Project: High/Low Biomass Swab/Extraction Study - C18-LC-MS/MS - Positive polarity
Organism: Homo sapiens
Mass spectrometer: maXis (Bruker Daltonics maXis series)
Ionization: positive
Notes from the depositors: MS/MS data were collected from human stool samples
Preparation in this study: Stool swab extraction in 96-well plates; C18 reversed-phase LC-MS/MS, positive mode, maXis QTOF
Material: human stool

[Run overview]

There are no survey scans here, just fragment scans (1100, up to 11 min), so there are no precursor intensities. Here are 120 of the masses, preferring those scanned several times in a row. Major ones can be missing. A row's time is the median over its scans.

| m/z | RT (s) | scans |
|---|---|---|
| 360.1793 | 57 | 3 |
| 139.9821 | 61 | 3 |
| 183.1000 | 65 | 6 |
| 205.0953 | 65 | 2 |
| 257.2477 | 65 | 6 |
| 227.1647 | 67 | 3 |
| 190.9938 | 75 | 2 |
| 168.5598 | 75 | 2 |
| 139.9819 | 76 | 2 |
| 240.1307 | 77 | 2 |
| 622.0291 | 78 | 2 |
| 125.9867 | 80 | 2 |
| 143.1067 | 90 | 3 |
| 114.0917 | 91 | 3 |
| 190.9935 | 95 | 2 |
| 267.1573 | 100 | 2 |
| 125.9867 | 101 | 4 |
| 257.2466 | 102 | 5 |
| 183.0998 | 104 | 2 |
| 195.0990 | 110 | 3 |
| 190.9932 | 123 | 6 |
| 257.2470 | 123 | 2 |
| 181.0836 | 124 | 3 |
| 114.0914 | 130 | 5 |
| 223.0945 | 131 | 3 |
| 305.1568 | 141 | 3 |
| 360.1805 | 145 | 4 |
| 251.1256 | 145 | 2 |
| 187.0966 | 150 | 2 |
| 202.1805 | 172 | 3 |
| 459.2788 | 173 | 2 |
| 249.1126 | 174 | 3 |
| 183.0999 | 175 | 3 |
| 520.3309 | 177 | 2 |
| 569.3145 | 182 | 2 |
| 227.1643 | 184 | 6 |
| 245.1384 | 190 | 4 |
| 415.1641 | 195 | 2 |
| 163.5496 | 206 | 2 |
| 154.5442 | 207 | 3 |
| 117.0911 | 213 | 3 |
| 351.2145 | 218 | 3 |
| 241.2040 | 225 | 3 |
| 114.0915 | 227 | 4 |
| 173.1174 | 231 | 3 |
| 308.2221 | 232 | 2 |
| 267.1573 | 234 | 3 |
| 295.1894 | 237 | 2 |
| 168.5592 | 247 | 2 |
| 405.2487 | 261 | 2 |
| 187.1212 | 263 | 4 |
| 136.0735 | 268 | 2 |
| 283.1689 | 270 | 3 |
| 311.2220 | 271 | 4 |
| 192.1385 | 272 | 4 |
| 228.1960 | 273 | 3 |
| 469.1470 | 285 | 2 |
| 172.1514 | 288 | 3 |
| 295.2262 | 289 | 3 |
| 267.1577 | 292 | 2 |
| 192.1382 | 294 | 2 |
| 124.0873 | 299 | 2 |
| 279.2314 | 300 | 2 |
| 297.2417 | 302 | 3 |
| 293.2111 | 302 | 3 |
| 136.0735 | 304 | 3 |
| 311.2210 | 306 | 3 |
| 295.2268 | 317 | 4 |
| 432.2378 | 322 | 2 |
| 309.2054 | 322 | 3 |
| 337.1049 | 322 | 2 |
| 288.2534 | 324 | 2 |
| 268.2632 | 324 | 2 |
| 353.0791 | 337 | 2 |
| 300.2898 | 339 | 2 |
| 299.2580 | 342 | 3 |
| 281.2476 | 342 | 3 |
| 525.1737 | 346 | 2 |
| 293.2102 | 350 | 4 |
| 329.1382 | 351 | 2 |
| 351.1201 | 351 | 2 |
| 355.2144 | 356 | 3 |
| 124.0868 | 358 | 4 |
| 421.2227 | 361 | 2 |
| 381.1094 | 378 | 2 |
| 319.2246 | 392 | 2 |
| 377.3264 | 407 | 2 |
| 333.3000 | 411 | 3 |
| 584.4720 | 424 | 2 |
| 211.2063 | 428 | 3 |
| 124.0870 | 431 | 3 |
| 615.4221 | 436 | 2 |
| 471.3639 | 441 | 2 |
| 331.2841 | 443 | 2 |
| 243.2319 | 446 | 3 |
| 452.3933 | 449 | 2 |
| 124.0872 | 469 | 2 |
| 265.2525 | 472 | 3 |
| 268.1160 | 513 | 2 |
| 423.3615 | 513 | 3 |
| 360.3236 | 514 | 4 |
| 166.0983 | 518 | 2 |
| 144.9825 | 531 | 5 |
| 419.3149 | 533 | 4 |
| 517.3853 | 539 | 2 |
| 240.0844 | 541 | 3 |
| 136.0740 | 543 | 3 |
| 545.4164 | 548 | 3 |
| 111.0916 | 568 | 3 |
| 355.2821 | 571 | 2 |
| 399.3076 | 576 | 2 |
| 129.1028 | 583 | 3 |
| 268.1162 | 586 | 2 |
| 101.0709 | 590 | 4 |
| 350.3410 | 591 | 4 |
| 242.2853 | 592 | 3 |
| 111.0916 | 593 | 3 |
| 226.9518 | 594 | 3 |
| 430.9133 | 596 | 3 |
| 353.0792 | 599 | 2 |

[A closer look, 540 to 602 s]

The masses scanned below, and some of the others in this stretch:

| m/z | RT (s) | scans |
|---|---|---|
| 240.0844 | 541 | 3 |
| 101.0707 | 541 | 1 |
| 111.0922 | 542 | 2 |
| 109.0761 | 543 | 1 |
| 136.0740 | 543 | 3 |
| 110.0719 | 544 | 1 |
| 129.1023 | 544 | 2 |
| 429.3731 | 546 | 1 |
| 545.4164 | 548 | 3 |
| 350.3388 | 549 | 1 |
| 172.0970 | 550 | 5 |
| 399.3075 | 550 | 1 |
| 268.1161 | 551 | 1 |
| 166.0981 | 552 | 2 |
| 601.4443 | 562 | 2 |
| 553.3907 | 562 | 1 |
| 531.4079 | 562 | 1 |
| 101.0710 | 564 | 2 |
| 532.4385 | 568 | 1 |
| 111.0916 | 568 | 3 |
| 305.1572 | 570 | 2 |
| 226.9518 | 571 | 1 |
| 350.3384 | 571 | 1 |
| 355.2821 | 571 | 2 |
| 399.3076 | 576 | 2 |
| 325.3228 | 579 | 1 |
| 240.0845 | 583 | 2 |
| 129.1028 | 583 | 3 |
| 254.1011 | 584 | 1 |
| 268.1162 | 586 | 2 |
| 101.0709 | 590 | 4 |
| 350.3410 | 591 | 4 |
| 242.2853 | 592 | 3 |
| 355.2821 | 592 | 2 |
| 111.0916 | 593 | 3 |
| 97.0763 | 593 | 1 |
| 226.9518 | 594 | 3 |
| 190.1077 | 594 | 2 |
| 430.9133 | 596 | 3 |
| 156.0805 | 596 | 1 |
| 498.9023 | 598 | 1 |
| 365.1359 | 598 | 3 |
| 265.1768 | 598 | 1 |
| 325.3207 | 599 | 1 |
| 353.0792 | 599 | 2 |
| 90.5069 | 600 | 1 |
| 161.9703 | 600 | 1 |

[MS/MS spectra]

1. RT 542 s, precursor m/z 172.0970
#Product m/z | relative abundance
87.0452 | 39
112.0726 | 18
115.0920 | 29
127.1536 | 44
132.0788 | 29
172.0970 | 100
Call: Tentative composition C8H14NO3+.

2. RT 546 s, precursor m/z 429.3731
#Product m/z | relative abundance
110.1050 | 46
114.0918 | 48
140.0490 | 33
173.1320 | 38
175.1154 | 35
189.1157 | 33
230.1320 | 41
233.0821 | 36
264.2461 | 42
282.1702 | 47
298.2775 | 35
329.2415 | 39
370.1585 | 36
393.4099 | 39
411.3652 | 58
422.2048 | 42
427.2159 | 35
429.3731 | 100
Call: Tentative composition C29H49O2+. Much of the strong signal is not assigned to this ion.

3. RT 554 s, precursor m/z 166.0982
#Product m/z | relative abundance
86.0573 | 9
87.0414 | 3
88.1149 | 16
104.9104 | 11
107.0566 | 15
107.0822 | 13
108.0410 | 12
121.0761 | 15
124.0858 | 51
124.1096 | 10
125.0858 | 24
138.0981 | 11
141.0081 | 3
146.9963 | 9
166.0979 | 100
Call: Tentative composition C8H12N3O+. A better scan would help confirm this.

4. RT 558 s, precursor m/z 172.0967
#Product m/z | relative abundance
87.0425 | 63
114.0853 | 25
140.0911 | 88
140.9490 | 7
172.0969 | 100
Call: Tentative composition C8H14NO3+. A better scan would help confirm this.

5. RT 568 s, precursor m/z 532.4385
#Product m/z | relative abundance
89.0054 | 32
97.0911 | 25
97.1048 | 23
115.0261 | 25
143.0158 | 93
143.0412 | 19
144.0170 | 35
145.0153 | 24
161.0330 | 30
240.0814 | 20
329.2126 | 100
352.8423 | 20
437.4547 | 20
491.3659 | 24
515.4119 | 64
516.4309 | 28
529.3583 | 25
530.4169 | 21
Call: Losses from the precursor: NH3 to 515.4119.

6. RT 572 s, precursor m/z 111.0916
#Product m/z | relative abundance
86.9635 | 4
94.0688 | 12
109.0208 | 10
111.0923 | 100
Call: Tentative composition C6H11N2+.

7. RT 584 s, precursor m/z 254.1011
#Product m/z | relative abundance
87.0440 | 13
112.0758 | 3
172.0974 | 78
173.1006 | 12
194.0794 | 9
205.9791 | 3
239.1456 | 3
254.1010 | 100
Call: Ion C10H17NNaO5+, likely [M+Na]+ of C10H17NO5; structure open. Estimated probability 0.83. Class: Carboxylic acids and derivatives. A better scan would help confirm this.
Candidates for C10H17NO5 [M+Na]+, with the chance of each:
47% 2-[acetyl(2-acetyloxyethyl)amino]ethyl acetate, CC(=O)OCCN(CCOC(C)=O)C(C)=O
53% other
Peak assignments:
254.1010 C10H17NNaO5+ precursor
194.0794 C8H13NNaO3+
172.0974 C8H14NO3+
112.0758 C6H10NO+
87.0440 C4H7O2+

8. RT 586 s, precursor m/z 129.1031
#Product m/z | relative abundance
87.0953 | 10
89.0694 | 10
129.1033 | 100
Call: Tentative composition C6H13N2O+. A better scan would help confirm this.

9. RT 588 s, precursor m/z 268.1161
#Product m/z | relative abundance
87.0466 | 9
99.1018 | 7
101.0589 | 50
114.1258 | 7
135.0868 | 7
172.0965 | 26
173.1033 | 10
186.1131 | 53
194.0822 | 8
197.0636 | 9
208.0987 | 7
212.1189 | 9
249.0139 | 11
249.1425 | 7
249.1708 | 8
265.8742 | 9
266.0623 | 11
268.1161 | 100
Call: Ion C11H19NNaO5+, likely [M+Na]+ of C11H19NO5; structure open. Estimated probability 0.85. Class: Carboxylic acids and derivatives. A better scan would help confirm this.
Candidates for C11H19NO5 [M+Na]+, with the chance of each:
9% CCC(=O)OCCN(CCOC(C)=O)C(C)=O (in silico)
8% 2-[formyl(2-propanoyloxyethyl)amino]ethyl propanoate, CCC(=O)OCCN(C=O)CCOC(=O)CC
83% other
Peak assignments:
268.1161 C11H19NNaO5+ precursor
208.0987 C11H14NO3+
194.0822 C10H12NO3+
186.1131 C9H16NO3+
172.0965 C8H14NO3+
101.0589 C5H9O2+

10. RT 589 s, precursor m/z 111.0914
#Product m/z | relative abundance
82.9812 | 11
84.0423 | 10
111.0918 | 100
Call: Tentative composition C6H11N2+. This ion alone may not settle the call.

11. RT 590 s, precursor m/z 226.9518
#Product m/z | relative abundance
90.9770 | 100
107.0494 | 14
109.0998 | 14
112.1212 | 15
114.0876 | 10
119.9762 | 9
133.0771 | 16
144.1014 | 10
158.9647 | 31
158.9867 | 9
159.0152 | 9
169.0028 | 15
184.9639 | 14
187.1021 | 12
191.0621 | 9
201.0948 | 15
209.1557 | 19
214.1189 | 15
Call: Likely salt cluster ion. A better scan would help confirm this. Estimated probability 0.95.

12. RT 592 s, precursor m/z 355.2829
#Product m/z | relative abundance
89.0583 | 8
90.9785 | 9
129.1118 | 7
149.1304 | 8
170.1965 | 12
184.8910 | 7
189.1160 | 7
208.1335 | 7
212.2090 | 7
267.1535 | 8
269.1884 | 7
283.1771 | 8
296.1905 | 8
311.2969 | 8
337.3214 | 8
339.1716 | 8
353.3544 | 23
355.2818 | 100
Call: Small ions: 89.0583 C4H9O2+. Commonly read as 89.0583 (polyethylene glycol unit), though other structures fit.

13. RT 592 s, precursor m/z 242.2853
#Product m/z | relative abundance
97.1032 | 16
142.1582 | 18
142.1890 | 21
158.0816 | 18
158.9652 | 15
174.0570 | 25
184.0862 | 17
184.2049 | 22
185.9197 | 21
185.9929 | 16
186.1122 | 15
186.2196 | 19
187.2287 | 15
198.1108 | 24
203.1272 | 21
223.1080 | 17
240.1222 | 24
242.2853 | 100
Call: Tentative composition C16H36N+. Much of the strong signal is not assigned to this ion.

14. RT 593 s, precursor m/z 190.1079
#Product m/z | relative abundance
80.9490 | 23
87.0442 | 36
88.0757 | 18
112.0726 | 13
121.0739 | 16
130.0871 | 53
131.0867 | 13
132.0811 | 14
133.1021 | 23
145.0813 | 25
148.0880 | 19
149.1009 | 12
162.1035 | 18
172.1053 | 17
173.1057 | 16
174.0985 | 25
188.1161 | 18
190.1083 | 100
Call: Tentative composition C8H16NO4+.

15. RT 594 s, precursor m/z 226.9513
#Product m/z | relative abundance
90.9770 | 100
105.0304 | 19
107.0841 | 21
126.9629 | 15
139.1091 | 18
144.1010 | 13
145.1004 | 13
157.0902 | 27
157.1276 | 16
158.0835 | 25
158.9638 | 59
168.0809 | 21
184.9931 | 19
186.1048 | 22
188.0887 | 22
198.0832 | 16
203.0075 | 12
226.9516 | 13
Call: Likely salt cluster ion. A better scan would help confirm this. Estimated probability 0.95.

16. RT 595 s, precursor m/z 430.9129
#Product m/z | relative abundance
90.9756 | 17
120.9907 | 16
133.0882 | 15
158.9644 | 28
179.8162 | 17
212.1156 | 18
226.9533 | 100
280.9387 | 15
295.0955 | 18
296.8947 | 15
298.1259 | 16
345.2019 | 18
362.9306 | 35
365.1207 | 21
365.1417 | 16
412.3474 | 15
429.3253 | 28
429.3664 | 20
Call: Likely salt cluster ion. A better scan would help confirm this. Estimated probability 0.54.

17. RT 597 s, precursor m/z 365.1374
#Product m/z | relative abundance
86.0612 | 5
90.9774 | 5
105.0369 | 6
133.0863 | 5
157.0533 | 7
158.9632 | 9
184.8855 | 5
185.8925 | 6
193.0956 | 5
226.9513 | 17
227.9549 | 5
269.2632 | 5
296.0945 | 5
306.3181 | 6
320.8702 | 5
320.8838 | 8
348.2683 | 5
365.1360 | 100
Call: Tentative composition C20H22NaO5+. This ion alone may not settle the call.

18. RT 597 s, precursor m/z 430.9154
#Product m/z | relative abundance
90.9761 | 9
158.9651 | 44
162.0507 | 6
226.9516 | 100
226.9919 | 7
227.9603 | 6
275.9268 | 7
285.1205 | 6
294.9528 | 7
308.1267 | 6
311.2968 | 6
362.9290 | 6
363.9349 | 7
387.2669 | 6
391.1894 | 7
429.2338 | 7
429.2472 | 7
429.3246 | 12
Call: Likely salt cluster ion. A better scan would help confirm this. Estimated probability 0.76.

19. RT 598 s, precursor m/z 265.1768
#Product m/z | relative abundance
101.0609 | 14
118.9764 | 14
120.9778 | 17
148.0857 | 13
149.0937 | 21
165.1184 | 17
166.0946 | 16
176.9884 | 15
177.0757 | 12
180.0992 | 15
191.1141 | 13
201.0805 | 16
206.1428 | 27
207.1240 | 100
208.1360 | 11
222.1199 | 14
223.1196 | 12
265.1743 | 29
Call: Ranked ion formulas (unconfirmed): C11H25N2O5+, score 0.10. Small ions: 101.0609 C5H9O2+.

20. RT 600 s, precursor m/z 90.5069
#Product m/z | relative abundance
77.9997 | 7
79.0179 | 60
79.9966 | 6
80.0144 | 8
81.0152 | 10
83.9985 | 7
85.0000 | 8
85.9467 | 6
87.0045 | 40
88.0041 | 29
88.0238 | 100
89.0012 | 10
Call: Not annotated.

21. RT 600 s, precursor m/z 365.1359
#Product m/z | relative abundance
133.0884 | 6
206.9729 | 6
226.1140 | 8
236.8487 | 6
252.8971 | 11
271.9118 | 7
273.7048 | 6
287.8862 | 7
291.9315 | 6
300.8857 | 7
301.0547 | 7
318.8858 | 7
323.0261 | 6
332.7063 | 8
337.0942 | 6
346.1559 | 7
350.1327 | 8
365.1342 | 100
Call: Tentative composition C20H22NaO5+. This ion alone may not settle the call.

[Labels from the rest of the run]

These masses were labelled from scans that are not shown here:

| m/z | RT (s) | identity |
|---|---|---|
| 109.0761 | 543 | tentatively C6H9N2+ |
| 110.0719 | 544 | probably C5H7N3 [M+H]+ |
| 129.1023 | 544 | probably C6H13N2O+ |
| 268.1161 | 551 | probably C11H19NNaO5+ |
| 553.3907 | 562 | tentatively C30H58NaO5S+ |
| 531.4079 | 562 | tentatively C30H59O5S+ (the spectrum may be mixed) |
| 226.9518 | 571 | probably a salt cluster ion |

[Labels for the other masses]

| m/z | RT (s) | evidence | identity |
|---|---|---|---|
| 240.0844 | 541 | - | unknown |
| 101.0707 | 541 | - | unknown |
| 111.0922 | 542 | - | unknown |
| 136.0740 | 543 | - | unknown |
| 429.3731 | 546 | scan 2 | tentatively C29H49O2+ (the spectrum may be mixed) |
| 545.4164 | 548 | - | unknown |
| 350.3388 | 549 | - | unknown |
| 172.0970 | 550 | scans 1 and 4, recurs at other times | tentatively C8H14NO3+ (perhaps background, or a peak's tail) |
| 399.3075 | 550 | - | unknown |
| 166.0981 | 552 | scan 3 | tentatively C8H12N3O+ |
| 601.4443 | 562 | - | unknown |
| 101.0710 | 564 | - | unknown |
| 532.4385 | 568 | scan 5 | unknown |
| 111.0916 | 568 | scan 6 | tentatively C6H11N2+ |
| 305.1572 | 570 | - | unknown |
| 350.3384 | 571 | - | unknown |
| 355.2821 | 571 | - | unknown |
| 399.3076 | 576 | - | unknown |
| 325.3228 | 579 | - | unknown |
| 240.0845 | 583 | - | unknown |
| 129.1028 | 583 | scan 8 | tentatively C6H13N2O+ |
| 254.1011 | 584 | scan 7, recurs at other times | probably C10H17NO5 [M+Na]+ (perhaps background, or a peak's tail) |
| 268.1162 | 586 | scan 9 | probably C11H19NO5 [M+Na]+ |
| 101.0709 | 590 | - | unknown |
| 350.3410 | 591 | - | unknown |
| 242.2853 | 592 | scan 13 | tentatively C16H36N+ (the spectrum may be mixed) |
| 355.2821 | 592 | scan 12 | unknown |
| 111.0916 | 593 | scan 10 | tentatively C6H11N2+ |
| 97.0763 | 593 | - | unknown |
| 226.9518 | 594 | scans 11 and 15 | probably a salt cluster ion |
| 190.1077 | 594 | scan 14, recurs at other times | tentatively C8H16NO4+ (perhaps background, or a peak's tail) |
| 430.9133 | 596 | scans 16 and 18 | probably a salt cluster ion |
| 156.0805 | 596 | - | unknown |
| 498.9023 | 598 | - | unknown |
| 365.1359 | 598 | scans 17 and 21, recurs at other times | tentatively C20H22NaO5+ (perhaps background, or a peak's tail) |
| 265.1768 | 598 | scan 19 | unknown |
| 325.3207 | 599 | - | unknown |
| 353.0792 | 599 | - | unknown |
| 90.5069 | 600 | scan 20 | unknown |
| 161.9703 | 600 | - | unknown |